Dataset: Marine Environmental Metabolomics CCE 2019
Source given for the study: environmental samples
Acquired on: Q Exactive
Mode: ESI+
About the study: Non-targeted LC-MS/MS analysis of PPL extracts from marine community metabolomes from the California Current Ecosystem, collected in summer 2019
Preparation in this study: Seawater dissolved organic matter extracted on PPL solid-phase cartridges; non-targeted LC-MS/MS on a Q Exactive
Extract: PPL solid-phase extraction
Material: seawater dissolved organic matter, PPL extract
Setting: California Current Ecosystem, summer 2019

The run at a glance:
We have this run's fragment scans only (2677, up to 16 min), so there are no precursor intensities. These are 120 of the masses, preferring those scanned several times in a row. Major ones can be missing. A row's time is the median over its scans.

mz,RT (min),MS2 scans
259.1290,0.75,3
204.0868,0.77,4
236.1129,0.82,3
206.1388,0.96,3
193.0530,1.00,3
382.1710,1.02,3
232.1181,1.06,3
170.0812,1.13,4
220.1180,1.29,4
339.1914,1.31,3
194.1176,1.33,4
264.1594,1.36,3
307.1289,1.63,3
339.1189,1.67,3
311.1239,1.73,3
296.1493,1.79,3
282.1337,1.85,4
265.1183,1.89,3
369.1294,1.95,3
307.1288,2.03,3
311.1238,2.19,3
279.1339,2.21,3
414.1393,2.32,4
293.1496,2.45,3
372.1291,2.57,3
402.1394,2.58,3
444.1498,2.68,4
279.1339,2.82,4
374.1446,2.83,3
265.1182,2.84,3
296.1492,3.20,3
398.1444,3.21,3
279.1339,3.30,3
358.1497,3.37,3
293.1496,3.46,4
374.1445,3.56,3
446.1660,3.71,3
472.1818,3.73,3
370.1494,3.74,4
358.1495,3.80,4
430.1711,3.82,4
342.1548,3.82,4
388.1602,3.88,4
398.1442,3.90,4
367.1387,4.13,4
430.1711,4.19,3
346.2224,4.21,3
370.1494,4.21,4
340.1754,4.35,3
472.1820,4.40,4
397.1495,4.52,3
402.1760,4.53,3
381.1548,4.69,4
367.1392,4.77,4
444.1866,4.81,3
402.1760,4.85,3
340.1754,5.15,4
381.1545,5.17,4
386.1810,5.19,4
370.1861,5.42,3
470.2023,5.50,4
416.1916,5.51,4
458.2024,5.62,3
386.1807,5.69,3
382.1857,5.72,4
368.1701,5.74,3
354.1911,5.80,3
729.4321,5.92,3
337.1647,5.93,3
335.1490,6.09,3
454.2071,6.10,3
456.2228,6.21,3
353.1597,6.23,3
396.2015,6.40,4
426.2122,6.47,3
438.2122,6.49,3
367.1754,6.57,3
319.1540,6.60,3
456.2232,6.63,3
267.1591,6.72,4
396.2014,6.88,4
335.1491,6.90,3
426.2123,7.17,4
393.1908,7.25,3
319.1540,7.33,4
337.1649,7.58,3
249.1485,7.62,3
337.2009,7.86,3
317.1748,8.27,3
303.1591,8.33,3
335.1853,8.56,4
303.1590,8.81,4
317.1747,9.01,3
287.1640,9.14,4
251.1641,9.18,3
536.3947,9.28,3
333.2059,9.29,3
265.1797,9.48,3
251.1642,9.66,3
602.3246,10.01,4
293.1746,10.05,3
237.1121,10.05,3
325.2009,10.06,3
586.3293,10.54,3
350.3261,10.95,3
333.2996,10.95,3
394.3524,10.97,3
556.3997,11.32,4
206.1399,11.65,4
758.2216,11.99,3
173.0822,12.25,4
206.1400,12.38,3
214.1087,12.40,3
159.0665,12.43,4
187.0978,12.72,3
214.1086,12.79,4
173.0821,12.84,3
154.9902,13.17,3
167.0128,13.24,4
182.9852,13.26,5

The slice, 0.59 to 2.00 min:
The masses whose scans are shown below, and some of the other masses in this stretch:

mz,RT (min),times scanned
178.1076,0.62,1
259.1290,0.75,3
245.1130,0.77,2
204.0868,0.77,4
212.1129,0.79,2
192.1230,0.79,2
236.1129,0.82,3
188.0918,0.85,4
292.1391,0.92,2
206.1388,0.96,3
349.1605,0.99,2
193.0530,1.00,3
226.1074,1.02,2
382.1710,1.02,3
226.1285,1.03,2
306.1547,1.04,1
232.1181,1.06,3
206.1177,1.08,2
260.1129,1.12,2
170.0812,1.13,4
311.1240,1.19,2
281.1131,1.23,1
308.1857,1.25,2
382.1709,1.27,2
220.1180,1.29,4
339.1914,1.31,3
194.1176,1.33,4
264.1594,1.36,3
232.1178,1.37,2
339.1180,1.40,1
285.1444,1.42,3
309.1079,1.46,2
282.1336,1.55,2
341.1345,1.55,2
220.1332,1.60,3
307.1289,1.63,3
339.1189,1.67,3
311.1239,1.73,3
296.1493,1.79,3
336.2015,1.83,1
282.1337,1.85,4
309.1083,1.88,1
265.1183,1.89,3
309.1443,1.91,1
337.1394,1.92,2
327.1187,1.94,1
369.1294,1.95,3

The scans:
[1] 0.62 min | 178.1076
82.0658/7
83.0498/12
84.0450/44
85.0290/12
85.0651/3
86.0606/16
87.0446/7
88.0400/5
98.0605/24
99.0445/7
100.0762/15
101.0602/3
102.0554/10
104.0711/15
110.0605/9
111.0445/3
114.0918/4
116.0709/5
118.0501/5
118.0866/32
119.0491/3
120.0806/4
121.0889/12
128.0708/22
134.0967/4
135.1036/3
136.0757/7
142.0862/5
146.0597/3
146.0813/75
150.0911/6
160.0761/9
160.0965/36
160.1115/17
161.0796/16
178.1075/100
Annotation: C7H16NO4+; most likely C7H15NO4 as [M+H]+. No structure assigned. Class: Organooxygen compounds.
Assigned peaks: m/z 82.0658 C5H8N+ | m/z 83.0498 C5H7O+ | m/z 84.0450 C4H6NO+ | m/z 85.0290 C4H5O2+ | m/z 85.0651 C5H9O+ (loss of C2H7NO3) | m/z 86.0606 C4H8NO+ (loss of C3H8O3) | m/z 87.0446 C4H7O2+ (loss of C3H9NO2) | m/z 88.0400 C3H6NO2+ (loss of C4H10O2) | m/z 98.0605 C5H8NO+ | m/z 99.0445 C5H7O2+ | m/z 100.0762 C5H10NO+ (loss of C2H6O3) | m/z 101.0602 C5H9O2+ (loss of C2H7NO2) | m/z 102.0554 C4H8NO2+ (loss of C3H8O2) | m/z 104.0711 C4H10NO2+ (loss of C3H6O2) | m/z 110.0605 C6H8NO+ | m/z 111.0445 C6H7O2+ | m/z 114.0918 C6H12NO+ (loss of CH2O2 + H2O) | m/z 116.0709 C5H10NO2+ (loss of C2H6O2) | m/z 118.0501 C4H8NO3+ (loss of C3H8O) | m/z 118.0866 C5H12NO2+ (loss of C2H4O2) | m/z 128.0708 C6H10NO2+ | m/z 142.0862 C7H12NO2+ (loss of 2 H2O) | m/z 146.0813 C6H12NO3+ (loss of CH4O) | m/z 160.0965 C7H14NO3+ (loss of H2O) | m/z 178.1075 C7H16NO4+ precursor

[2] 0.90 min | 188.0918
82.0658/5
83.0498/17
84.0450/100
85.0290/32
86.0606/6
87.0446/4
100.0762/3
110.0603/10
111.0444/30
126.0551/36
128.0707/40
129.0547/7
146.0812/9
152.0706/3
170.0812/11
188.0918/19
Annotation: Ion formula C8H14NO4+; adduct and structure open. Class: Organooxygen compounds.
Assigned peaks: m/z 82.0658 C5H8N+ | m/z 83.0498 C5H7O+ | m/z 84.0450 C4H6NO+ | m/z 85.0290 C4H5O2+ | m/z 86.0606 C4H8NO+ | m/z 110.0603 C6H8NO+ (loss of C2H6O3) | m/z 111.0444 C6H7O2+ (loss of C2H7NO2) | m/z 126.0551 C6H8NO2+ (loss of C2H6O2) | m/z 128.0707 C6H10NO2+ (loss of C2H4O2) | m/z 129.0547 C6H9O3+ (loss of C2H5NO) | m/z 146.0812 C6H12NO3+ (loss of C2H2O) | m/z 170.0812 C8H12NO3+ (loss of H2O) | m/z 188.0918 C8H14NO4+ precursor

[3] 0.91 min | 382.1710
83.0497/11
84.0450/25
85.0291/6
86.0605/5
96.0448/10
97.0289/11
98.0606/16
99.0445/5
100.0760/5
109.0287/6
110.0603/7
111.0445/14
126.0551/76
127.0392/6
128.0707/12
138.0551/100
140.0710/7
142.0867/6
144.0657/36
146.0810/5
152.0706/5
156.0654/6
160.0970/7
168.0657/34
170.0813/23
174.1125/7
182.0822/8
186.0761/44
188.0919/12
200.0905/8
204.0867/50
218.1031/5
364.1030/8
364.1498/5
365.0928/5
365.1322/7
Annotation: C15H28NO10+; most likely C15H27NO10 as [M+H]+. No structure assigned. Class: Organooxygen compounds.
Assigned peaks: m/z 83.0497 C5H7O+ | m/z 84.0450 C4H6NO+ | m/z 85.0291 C4H5O2+ | m/z 86.0605 C4H8NO+ | m/z 96.0448 C5H6NO+ | m/z 97.0289 C5H5O2+ | m/z 98.0606 C5H8NO+ | m/z 99.0445 C5H7O2+ | m/z 100.0760 C5H10NO+ | m/z 109.0287 C6H5O2+ | m/z 110.0603 C6H8NO+ | m/z 111.0445 C6H7O2+ | m/z 126.0551 C6H8NO2+ | m/z 127.0392 C6H7O3+ | m/z 128.0707 C6H10NO2+ | m/z 138.0551 C7H8NO2+ | m/z 140.0710 C7H10NO2+ | m/z 142.0867 C7H12NO2+ | m/z 144.0657 C6H10NO3+ | m/z 146.0810 C6H12NO3+ | m/z 152.0706 C8H10NO2+ | m/z 156.0654 C7H10NO3+ | m/z 160.0970 C7H14NO3+ | m/z 168.0657 C8H10NO3+ | m/z 170.0813 C8H12NO3+ | m/z 174.1125 C8H16NO3+ | m/z 182.0822 C9H12NO3+ | m/z 186.0761 C8H12NO4+ | m/z 188.0919 C8H14NO4+ | m/z 204.0867 C8H14NO5+ | m/z 218.1031 C9H16NO5+

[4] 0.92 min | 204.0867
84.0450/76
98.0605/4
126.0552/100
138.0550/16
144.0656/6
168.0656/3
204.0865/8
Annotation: Ion formula C8H14NO5+; adduct and structure open. Class: Organooxygen compounds. Possibly formed in the source.
Assigned peaks: m/z 84.0450 C4H6NO+ | m/z 126.0552 C6H8NO2+ (loss of C2H6O3) | m/z 138.0550 C7H8NO2+ | m/z 144.0656 C6H10NO3+ (loss of C2H4O2) | m/z 204.0865 C8H14NO5+ precursor

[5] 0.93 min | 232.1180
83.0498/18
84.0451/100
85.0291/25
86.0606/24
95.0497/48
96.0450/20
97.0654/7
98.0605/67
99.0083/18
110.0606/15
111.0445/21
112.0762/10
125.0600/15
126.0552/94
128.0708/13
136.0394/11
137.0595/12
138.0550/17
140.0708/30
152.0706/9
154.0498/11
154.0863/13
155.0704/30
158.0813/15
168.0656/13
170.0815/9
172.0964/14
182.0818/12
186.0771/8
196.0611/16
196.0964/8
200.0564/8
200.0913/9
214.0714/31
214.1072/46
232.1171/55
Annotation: Ion formula C10H18NO5+; adduct and structure open.
Assigned peaks: m/z 83.0498 C5H7O+ | m/z 84.0451 C4H6NO+ | m/z 85.0291 C4H5O2+ | m/z 86.0606 C4H8NO+ | m/z 95.0497 C6H7O+ | m/z 96.0450 C5H6NO+ | m/z 97.0654 C6H9O+ | m/z 98.0605 C5H8NO+ | m/z 99.0083 C4H3O3+ | m/z 110.0606 C6H8NO+ | m/z 111.0445 C6H7O2+ | m/z 112.0762 C6H10NO+ | m/z 125.0600 C7H9O2+ | m/z 126.0552 C6H8NO2+ | m/z 128.0708 C6H10NO2+ | m/z 136.0394 C7H6NO2+ | m/z 137.0595 C8H9O2+ | m/z 138.0550 C7H8NO2+ | m/z 140.0708 C7H10NO2+ (loss of C3H8O3) | m/z 152.0706 C8H10NO2+ | m/z 154.0498 C7H8NO3+ | m/z 154.0863 C8H12NO2+ (loss of C2H6O3) | m/z 155.0704 C8H11O3+ (loss of C2H7NO2) | m/z 158.0813 C7H12NO3+ (loss of C3H6O2) | m/z 168.0656 C8H10NO3+ | m/z 170.0815 C8H12NO3+ (loss of C2H6O2) | m/z 172.0964 C8H14NO3+ (loss of C2H4O2) | m/z 182.0818 C9H12NO3+ | m/z 186.0771 C8H12NO4+ (loss of C2H6O) | m/z 196.0964 C10H14NO3+ (loss of 2 H2O) | m/z 200.0913 C9H14NO4+ (loss of CH4O) | m/z 214.1072 C10H16NO4+ (loss of H2O) | m/z 232.1171 C10H18NO5+ precursor

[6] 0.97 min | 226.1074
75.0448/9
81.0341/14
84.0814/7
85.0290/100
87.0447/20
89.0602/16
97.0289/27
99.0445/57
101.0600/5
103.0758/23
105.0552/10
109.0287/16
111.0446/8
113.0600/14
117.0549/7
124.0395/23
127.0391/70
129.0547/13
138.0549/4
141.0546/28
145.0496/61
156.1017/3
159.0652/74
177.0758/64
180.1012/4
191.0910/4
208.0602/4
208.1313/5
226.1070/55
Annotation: Ion C11H16NO4+; neutral C11H15NO4, RDBE 5; structure open.
Assigned peaks: m/z 75.0448 C3H7O2+ | m/z 81.0341 C5H5O+ | m/z 84.0814 C5H10N+ | m/z 85.0290 C4H5O2+ | m/z 87.0447 C4H7O2+ | m/z 89.0602 C4H9O2+ | m/z 97.0289 C5H5O2+ | m/z 99.0445 C5H7O2+ | m/z 101.0600 C5H9O2+ | m/z 103.0758 C5H11O2+ | m/z 105.0552 C4H9O3+ | m/z 109.0287 C6H5O2+ | m/z 111.0446 C6H7O2+ | m/z 113.0600 C6H9O2+ | m/z 117.0549 C5H9O3+ | m/z 124.0395 C6H6NO2+ | m/z 127.0391 C6H7O3+ (loss of C5H9NO) | m/z 129.0547 C6H9O3+ (loss of C5H7NO) | m/z 138.0549 C7H8NO2+ (loss of C4H8O2) | m/z 141.0546 C7H9O3+ (loss of C4H7NO) | m/z 145.0496 C6H9O4+ (loss of C5H7N) | m/z 159.0652 C7H11O4+ (loss of C4H5N) | m/z 226.1070 C11H16NO4+ precursor

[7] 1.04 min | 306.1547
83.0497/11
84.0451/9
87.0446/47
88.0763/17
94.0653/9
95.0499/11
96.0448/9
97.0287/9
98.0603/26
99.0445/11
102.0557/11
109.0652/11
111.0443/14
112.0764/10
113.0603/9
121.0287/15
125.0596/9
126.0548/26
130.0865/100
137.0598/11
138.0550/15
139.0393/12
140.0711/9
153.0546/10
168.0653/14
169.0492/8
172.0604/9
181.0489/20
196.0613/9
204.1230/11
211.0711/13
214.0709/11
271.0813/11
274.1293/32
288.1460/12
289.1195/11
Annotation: Ion formula C13H24NO7+; adduct and structure open.
Assigned peaks: m/z 83.0497 C5H7O+ | m/z 84.0451 C4H6NO+ | m/z 87.0446 C4H7O2+ | m/z 88.0763 C4H10NO+ | m/z 94.0653 C6H8N+ | m/z 95.0499 C6H7O+ | m/z 96.0448 C5H6NO+ | m/z 97.0287 C5H5O2+ | m/z 98.0603 C5H8NO+ | m/z 99.0445 C5H7O2+ | m/z 102.0557 C4H8NO2+ | m/z 109.0652 C7H9O+ | m/z 111.0443 C6H7O2+ | m/z 112.0764 C6H10NO+ | m/z 113.0603 C6H9O2+ | m/z 121.0287 C7H5O2+ | m/z 125.0596 C7H9O2+ | m/z 126.0548 C6H8NO2+ | m/z 130.0865 C6H12NO2+ | m/z 137.0598 C8H9O2+ | m/z 138.0550 C7H8NO2+ | m/z 139.0393 C7H7O3+ | m/z 140.0711 C7H10NO2+ | m/z 153.0546 C8H9O3+ | m/z 168.0653 C8H10NO3+ | m/z 172.0604 C7H10NO4+ | m/z 204.1230 C9H18NO4+ | m/z 274.1293 C12H20NO6+ (loss of CH4O)

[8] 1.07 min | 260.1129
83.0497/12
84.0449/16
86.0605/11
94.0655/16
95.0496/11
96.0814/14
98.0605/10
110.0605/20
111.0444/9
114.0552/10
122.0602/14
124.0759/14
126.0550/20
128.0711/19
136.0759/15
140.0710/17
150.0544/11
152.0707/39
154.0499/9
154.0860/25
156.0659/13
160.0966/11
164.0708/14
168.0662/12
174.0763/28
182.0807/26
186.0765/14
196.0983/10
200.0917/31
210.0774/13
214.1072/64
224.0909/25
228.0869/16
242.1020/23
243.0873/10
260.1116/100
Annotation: C11H18NO6+; most likely C11H17NO6 as [M+H]+. No structure assigned. Class: Carboxylic acids and derivatives.
Assigned peaks: m/z 83.0497 C5H7O+ | m/z 84.0449 C4H6NO+ | m/z 86.0605 C4H8NO+ | m/z 94.0655 C6H8N+ | m/z 95.0496 C6H7O+ | m/z 96.0814 C6H10N+ | m/z 98.0605 C5H8NO+ | m/z 110.0605 C6H8NO+ | m/z 111.0444 C6H7O2+ | m/z 114.0552 C5H8NO2+ | m/z 122.0602 C7H8NO+ | m/z 124.0759 C7H10NO+ | m/z 126.0550 C6H8NO2+ | m/z 128.0711 C6H10NO2+ | m/z 136.0759 C8H10NO+ | m/z 140.0710 C7H10NO2+ | m/z 150.0544 C8H8NO2+ | m/z 152.0707 C8H10NO2+ | m/z 154.0499 C7H8NO3+ | m/z 154.0860 C8H12NO2+ | m/z 156.0659 C7H10NO3+ | m/z 160.0966 C7H14NO3+ | m/z 164.0708 C9H10NO2+ | m/z 168.0662 C8H10NO3+ (loss of C3H8O3) | m/z 174.0763 C7H12NO4+ (loss of C4H6O2) | m/z 182.0807 C9H12NO3+ (loss of C2H6O3) | m/z 186.0765 C8H12NO4+ (loss of C3H6O2) | m/z 200.0917 C9H14NO4+ (loss of C2H4O2) | m/z 210.0774 C10H12NO4+ | m/z 214.1072 C10H16NO4+ (loss of CH2O2) | m/z 228.0869 C10H14NO5+ (loss of CH4O) | m/z 242.1020 C11H16NO5+ (loss of H2O) | m/z 243.0873 C11H15O6+ (loss of NH3) | m/z 260.1116 C11H18NO6+ precursor

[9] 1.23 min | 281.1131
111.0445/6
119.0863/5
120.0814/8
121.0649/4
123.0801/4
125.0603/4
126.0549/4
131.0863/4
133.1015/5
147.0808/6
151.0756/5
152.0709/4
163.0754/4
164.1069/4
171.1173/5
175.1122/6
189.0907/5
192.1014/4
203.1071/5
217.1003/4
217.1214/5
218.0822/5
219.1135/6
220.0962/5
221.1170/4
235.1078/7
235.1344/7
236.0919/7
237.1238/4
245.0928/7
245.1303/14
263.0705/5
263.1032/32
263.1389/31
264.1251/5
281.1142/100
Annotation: Ion formula C13H17N2O5+; adduct and structure open.
Assigned peaks: m/z 111.0445 C6H7O2+ | m/z 119.0863 C9H11+ | m/z 120.0814 C8H10N+ | m/z 121.0649 C8H9O+ | m/z 123.0801 C8H11O+ | m/z 125.0603 C7H9O2+ | m/z 126.0549 C6H8NO2+ | m/z 131.0863 C10H11+ | m/z 147.0808 C10H11O+ | m/z 151.0756 C9H11O2+ | m/z 152.0709 C8H10NO2+ | m/z 163.0754 C10H11O2+ | m/z 164.1069 C10H14NO+ | m/z 175.1122 C12H15O+ | m/z 189.0907 C12H13O2+ (loss of CH4N2O3) | m/z 192.1014 C11H14NO2+ (loss of C2H3NO3) | m/z 218.0822 C12H12NO3+ (loss of CH5NO2) | m/z 219.1135 C12H15N2O2+ (loss of CH2O3) | m/z 220.0962 C12H14NO3+ (loss of CH3NO2) | m/z 235.1078 C12H15N2O3+ (loss of CH2O2) | m/z 236.0919 C12H14NO4+ (loss of CH3NO) | m/z 237.1238 C12H17N2O3+ (loss of CO2) | m/z 245.0928 C13H13N2O3+ (loss of 2 H2O) | m/z 263.1032 C13H15N2O4+ (loss of H2O) | m/z 281.1142 C13H17N2O5+ precursor

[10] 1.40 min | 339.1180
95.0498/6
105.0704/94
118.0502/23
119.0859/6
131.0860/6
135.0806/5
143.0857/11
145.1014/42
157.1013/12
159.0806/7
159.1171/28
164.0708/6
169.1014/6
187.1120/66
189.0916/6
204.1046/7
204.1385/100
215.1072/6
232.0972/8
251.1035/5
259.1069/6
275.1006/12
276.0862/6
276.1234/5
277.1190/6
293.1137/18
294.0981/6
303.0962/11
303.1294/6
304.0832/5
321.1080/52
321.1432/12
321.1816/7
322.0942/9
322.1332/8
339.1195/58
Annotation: C15H19N2O7+; most likely C15H18N2O7 as [M+H]+. No structure assigned.
Assigned peaks: m/z 95.0498 C6H7O+ | m/z 105.0704 C8H9+ | m/z 118.0502 C4H8NO3+ | m/z 119.0859 C9H11+ | m/z 131.0860 C10H11+ | m/z 135.0806 C9H11O+ | m/z 143.0857 C11H11+ | m/z 159.0806 C11H11O+ | m/z 159.1171 C12H15+ | m/z 164.0708 C9H10NO2+ | m/z 169.1014 C13H13+ | m/z 187.1120 C13H15O+ | m/z 189.0916 C12H13O2+ | m/z 204.1385 C13H18NO+ | m/z 215.1072 C14H15O2+ | m/z 232.0972 C13H14NO3+ | m/z 251.1035 C12H15N2O4+ (loss of C3H4O3) | m/z 275.1006 C11H17NO7+• | m/z 276.0862 C14H14NO5+ (loss of CH5NO2) | m/z 277.1190 C14H17N2O4+ (loss of CH2O3) | m/z 293.1137 C14H17N2O5+ (loss of CH2O2) | m/z 294.0981 C14H16NO6+ (loss of CH3NO) | m/z 321.1080 C15H17N2O6+ (loss of H2O) | m/z 339.1195 C15H19N2O7+ precursor

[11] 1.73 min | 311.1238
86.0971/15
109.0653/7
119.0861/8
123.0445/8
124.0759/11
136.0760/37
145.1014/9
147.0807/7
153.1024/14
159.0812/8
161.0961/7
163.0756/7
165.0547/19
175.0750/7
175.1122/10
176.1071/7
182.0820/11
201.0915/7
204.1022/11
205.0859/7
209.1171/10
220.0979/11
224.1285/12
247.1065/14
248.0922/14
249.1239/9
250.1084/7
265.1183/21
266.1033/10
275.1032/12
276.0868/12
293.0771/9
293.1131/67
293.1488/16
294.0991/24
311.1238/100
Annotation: [M+H]+ of C14H18N2O6; a weak lead is NC(=O)CCC(NC(Cc1ccc(O)cc1)C(=O)O)C(=O)O or something close to it.
Assigned peaks: m/z 86.0971 C5H12N+ | m/z 109.0653 C7H9O+ | m/z 119.0861 C9H11+ | m/z 123.0445 C7H7O2+ | m/z 124.0759 C7H10NO+ | m/z 136.0760 C8H10NO+ | m/z 147.0807 C10H11O+ | m/z 153.1024 C8H13N2O+ | m/z 159.0812 C11H11O+ | m/z 161.0961 C11H13O+ | m/z 163.0756 C10H11O2+ | m/z 165.0547 C9H9O3+ | m/z 175.0750 C11H11O2+ | m/z 175.1122 C12H15O+ | m/z 176.1071 C11H14NO+ | m/z 182.0820 C9H12NO3+ | m/z 201.0915 C13H13O2+ | m/z 204.1022 C12H14NO2+ | m/z 205.0859 C12H13O3+ | m/z 209.1171 C12H17O3+ | m/z 220.0979 C12H14NO3+ (loss of C2H5NO3) | m/z 224.1285 C12H18NO3+ (loss of C2HNO3) | m/z 248.0922 C13H14NO4+ (loss of CH5NO2) | m/z 249.1239 C13H17N2O3+ (loss of CH2O3) | m/z 250.1084 C13H16NO4+ (loss of CH3NO2) | m/z 265.1183 C13H17N2O4+ (loss of CH2O2) | m/z 266.1033 C13H16NO5+ (loss of CH3NO) | m/z 275.1032 C14H15N2O4+ (loss of 2 H2O) | m/z 276.0868 C14H14NO5+ (loss of H2O + NH3) | m/z 293.1131 C14H17N2O5+ (loss of H2O) | m/z 311.1238 C14H19N2O6+ precursor
Chance of each structure for C14H18N2O6 [M+H]+: NC(=O)CCC(NC(Cc1ccc(O)cc1)C(=O)O)C(=O)O (0.17) | something else (0.83)

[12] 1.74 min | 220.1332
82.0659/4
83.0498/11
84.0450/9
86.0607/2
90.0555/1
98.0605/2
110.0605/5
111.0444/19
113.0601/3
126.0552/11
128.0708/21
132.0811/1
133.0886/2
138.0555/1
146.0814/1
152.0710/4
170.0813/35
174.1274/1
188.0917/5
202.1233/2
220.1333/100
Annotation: C13H18NO2+; most likely C13H17NO2 as [M+H]+. No structure assigned.
Assigned peaks: m/z 82.0659 C5H8N+ | m/z 83.0498 C5H7O+ | m/z 84.0450 C4H6NO+ | m/z 86.0607 C4H8NO+ | m/z 98.0605 C5H8NO+ | m/z 110.0605 C6H8NO+ | m/z 111.0444 C6H7O2+ | m/z 113.0601 C6H9O2+ | m/z 126.0552 C6H8NO2+ (loss of C7H10) | m/z 128.0708 C6H10NO2+ (loss of C7H8) | m/z 132.0811 C9H10N+ (loss of C4H8O2) | m/z 152.0710 C8H10NO2+ (loss of C5H8) | m/z 174.1274 C12H16N+ (loss of CH2O2) | m/z 202.1233 C13H16NO+ (loss of H2O) | m/z 220.1333 C13H18NO2+ precursor

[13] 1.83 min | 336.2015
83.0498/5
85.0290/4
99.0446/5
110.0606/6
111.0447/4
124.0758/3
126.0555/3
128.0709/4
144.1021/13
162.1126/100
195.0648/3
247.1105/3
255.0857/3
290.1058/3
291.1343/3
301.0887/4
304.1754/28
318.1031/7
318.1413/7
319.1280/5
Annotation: Tentative composition C15H30NO7+.
Assigned peaks: m/z 83.0498 C5H7O+ | m/z 99.0446 C5H7O2+ | m/z 110.0606 C6H8NO+ | m/z 111.0447 C6H7O2+ | m/z 144.1021 C7H14NO2+ | m/z 162.1126 C7H16NO3+ | m/z 304.1754 C14H26NO6+ (loss of CH4O)

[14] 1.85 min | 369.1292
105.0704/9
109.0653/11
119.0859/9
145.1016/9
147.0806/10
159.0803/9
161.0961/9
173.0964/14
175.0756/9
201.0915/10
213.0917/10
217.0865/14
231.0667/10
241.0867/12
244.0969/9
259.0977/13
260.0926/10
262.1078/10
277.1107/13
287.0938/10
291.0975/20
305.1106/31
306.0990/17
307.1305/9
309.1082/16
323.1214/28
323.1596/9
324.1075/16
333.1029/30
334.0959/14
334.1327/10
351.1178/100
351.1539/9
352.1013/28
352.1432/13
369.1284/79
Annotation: Ion formula C16H21N2O8+; adduct and structure open. A better scan would help confirm this.

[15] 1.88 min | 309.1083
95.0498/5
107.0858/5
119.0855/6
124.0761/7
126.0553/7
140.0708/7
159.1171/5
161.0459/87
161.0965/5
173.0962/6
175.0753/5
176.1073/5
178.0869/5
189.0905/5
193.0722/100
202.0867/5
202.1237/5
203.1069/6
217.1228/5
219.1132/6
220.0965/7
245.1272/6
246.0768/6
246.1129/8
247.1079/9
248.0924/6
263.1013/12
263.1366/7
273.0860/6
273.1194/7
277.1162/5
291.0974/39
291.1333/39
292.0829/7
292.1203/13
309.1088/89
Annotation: Tentative composition C14H17N2O6+.

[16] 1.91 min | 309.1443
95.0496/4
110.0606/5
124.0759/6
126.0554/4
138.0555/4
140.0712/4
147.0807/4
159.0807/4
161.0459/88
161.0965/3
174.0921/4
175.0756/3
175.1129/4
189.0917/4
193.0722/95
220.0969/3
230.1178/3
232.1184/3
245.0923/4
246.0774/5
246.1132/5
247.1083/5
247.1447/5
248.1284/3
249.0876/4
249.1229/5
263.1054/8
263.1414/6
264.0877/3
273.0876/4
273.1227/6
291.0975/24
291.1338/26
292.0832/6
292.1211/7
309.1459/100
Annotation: Ion formula C15H21N2O5+; adduct and structure open. A better scan would help confirm this.

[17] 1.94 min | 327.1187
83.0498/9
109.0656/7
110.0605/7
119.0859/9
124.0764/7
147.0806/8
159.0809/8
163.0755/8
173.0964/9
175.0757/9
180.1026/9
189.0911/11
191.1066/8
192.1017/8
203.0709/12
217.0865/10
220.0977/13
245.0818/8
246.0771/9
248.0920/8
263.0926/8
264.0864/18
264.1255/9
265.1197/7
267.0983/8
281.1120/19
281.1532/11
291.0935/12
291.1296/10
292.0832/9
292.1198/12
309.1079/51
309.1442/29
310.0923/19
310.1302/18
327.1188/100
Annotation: Ion formula C14H19N2O7+; adduct and structure open.
Assigned peaks: m/z 83.0498 C5H7O+ | m/z 109.0656 C7H9O+ | m/z 110.0605 C6H8NO+ | m/z 119.0859 C9H11+ | m/z 124.0764 C7H10NO+ | m/z 147.0806 C10H11O+ | m/z 159.0809 C11H11O+ | m/z 163.0755 C10H11O2+ | m/z 173.0964 C12H13O+ | m/z 175.0757 C11H11O2+ | m/z 180.1026 C10H14NO2+ | m/z 189.0911 C12H13O2+ | m/z 191.1066 C12H15O2+ | m/z 192.1017 C11H14NO2+ | m/z 203.0709 C12H11O3+ | m/z 217.0865 C13H13O3+ | m/z 220.0977 C12H14NO3+ | m/z 246.0771 C13H12NO4+ | m/z 248.0920 C13H14NO4+ (loss of CH5NO3) | m/z 264.0864 C13H14NO5+ (loss of CH5NO2) | m/z 265.1197 C13H17N2O4+ (loss of CH2O3) | m/z 267.0983 C12H15N2O5+ (loss of C2H4O2) | m/z 309.1079 C14H17N2O6+ (loss of H2O) | m/z 310.0923 C14H16NO7+ (loss of NH3) | m/z 327.1188 C14H19N2O7+ precursor

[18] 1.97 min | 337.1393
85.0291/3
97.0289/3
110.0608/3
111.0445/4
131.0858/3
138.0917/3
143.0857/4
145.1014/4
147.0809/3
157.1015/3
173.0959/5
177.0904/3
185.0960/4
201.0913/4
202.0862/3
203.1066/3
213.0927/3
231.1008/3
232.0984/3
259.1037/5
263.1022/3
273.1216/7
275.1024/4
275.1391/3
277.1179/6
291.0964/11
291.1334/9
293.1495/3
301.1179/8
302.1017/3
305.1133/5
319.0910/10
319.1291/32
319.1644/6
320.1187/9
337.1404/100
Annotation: Tentative composition C16H21N2O6+.
Assigned peaks: m/z 85.0291 C4H5O2+ | m/z 97.0289 C5H5O2+ | m/z 110.0608 C6H8NO+ | m/z 111.0445 C6H7O2+ | m/z 131.0858 C10H11+ | m/z 138.0917 C8H12NO+ | m/z 143.0857 C11H11+ | m/z 147.0809 C10H11O+ | m/z 173.0959 C12H13O+ | m/z 177.0904 C11H13O2+ | m/z 185.0960 C13H13O+ | m/z 201.0913 C13H13O2+ | m/z 202.0862 C12H12NO2+ | m/z 203.1066 C13H15O2+ | m/z 263.1022 C13H15N2O4+ (loss of C3H6O2) | m/z 273.1216 C12H19NO6+• | m/z 275.1024 C14H15N2O4+ (loss of C2H6O2) | m/z 275.1391 C15H19N2O3+ (loss of CH2O3) | m/z 277.1179 C14H17N2O4+ (loss of C2H4O2) | m/z 293.1495 C15H21N2O4+ (loss of CO2) | m/z 301.1179 C16H17N2O4+ (loss of 2 H2O) | m/z 305.1133 C15H17N2O5+ (loss of CH4O) | m/z 319.1291 C16H19N2O5+ (loss of H2O) | m/z 337.1404 C16H21N2O6+ precursor

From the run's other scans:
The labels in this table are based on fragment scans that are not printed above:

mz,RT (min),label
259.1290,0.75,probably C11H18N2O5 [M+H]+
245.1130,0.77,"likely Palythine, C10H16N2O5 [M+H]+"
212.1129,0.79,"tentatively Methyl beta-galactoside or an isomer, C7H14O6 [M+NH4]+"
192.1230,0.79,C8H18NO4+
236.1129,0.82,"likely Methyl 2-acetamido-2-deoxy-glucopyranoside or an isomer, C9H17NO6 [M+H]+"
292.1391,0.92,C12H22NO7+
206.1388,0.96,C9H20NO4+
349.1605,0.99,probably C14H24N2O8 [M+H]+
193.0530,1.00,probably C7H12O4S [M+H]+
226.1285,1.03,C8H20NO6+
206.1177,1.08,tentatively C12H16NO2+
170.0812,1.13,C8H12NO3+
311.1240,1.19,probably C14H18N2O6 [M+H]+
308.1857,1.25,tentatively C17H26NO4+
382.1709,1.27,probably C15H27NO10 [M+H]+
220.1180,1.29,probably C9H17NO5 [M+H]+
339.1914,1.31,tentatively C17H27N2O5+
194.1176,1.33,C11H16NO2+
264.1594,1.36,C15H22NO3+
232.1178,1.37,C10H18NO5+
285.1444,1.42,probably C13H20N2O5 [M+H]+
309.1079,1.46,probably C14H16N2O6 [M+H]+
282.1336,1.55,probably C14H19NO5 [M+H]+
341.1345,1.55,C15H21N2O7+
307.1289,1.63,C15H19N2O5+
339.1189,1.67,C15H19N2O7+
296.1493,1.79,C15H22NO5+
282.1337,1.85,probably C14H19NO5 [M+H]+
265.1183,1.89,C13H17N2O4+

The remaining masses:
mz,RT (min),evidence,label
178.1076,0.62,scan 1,probably C7H15NO4 [M+H]+
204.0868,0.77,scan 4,C8H14NO5+
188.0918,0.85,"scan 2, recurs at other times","C8H14NO4+ (perhaps background, or a peak's tail)"
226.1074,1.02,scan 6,C11H16NO4+
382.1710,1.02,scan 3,probably C15H27NO10 [M+H]+
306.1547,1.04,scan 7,C13H24NO7+
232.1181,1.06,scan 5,C10H18NO5+
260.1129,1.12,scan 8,probably C11H17NO6 [M+H]+
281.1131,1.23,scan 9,C13H17N2O5+
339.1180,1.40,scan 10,probably C15H18N2O7 [M+H]+
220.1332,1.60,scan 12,probably C13H17NO2 [M+H]+
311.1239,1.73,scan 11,"tentatively NC(=O)CCC(NC(Cc1ccc(O)cc1)C(=O)O)C(=O)O or an isomer, C14H18N2O6 [M+H]+"
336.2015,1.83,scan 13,tentatively C15H30NO7+
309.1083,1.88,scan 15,tentatively C14H17N2O6+
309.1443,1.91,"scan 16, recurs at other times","probably C15H21N2O5+ (perhaps background, or a peak's tail)"
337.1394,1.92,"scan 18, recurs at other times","tentatively C16H21N2O6+ (perhaps background, or a peak's tail)"
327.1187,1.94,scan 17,C14H19N2O7+
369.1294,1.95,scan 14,probably C16H21N2O8+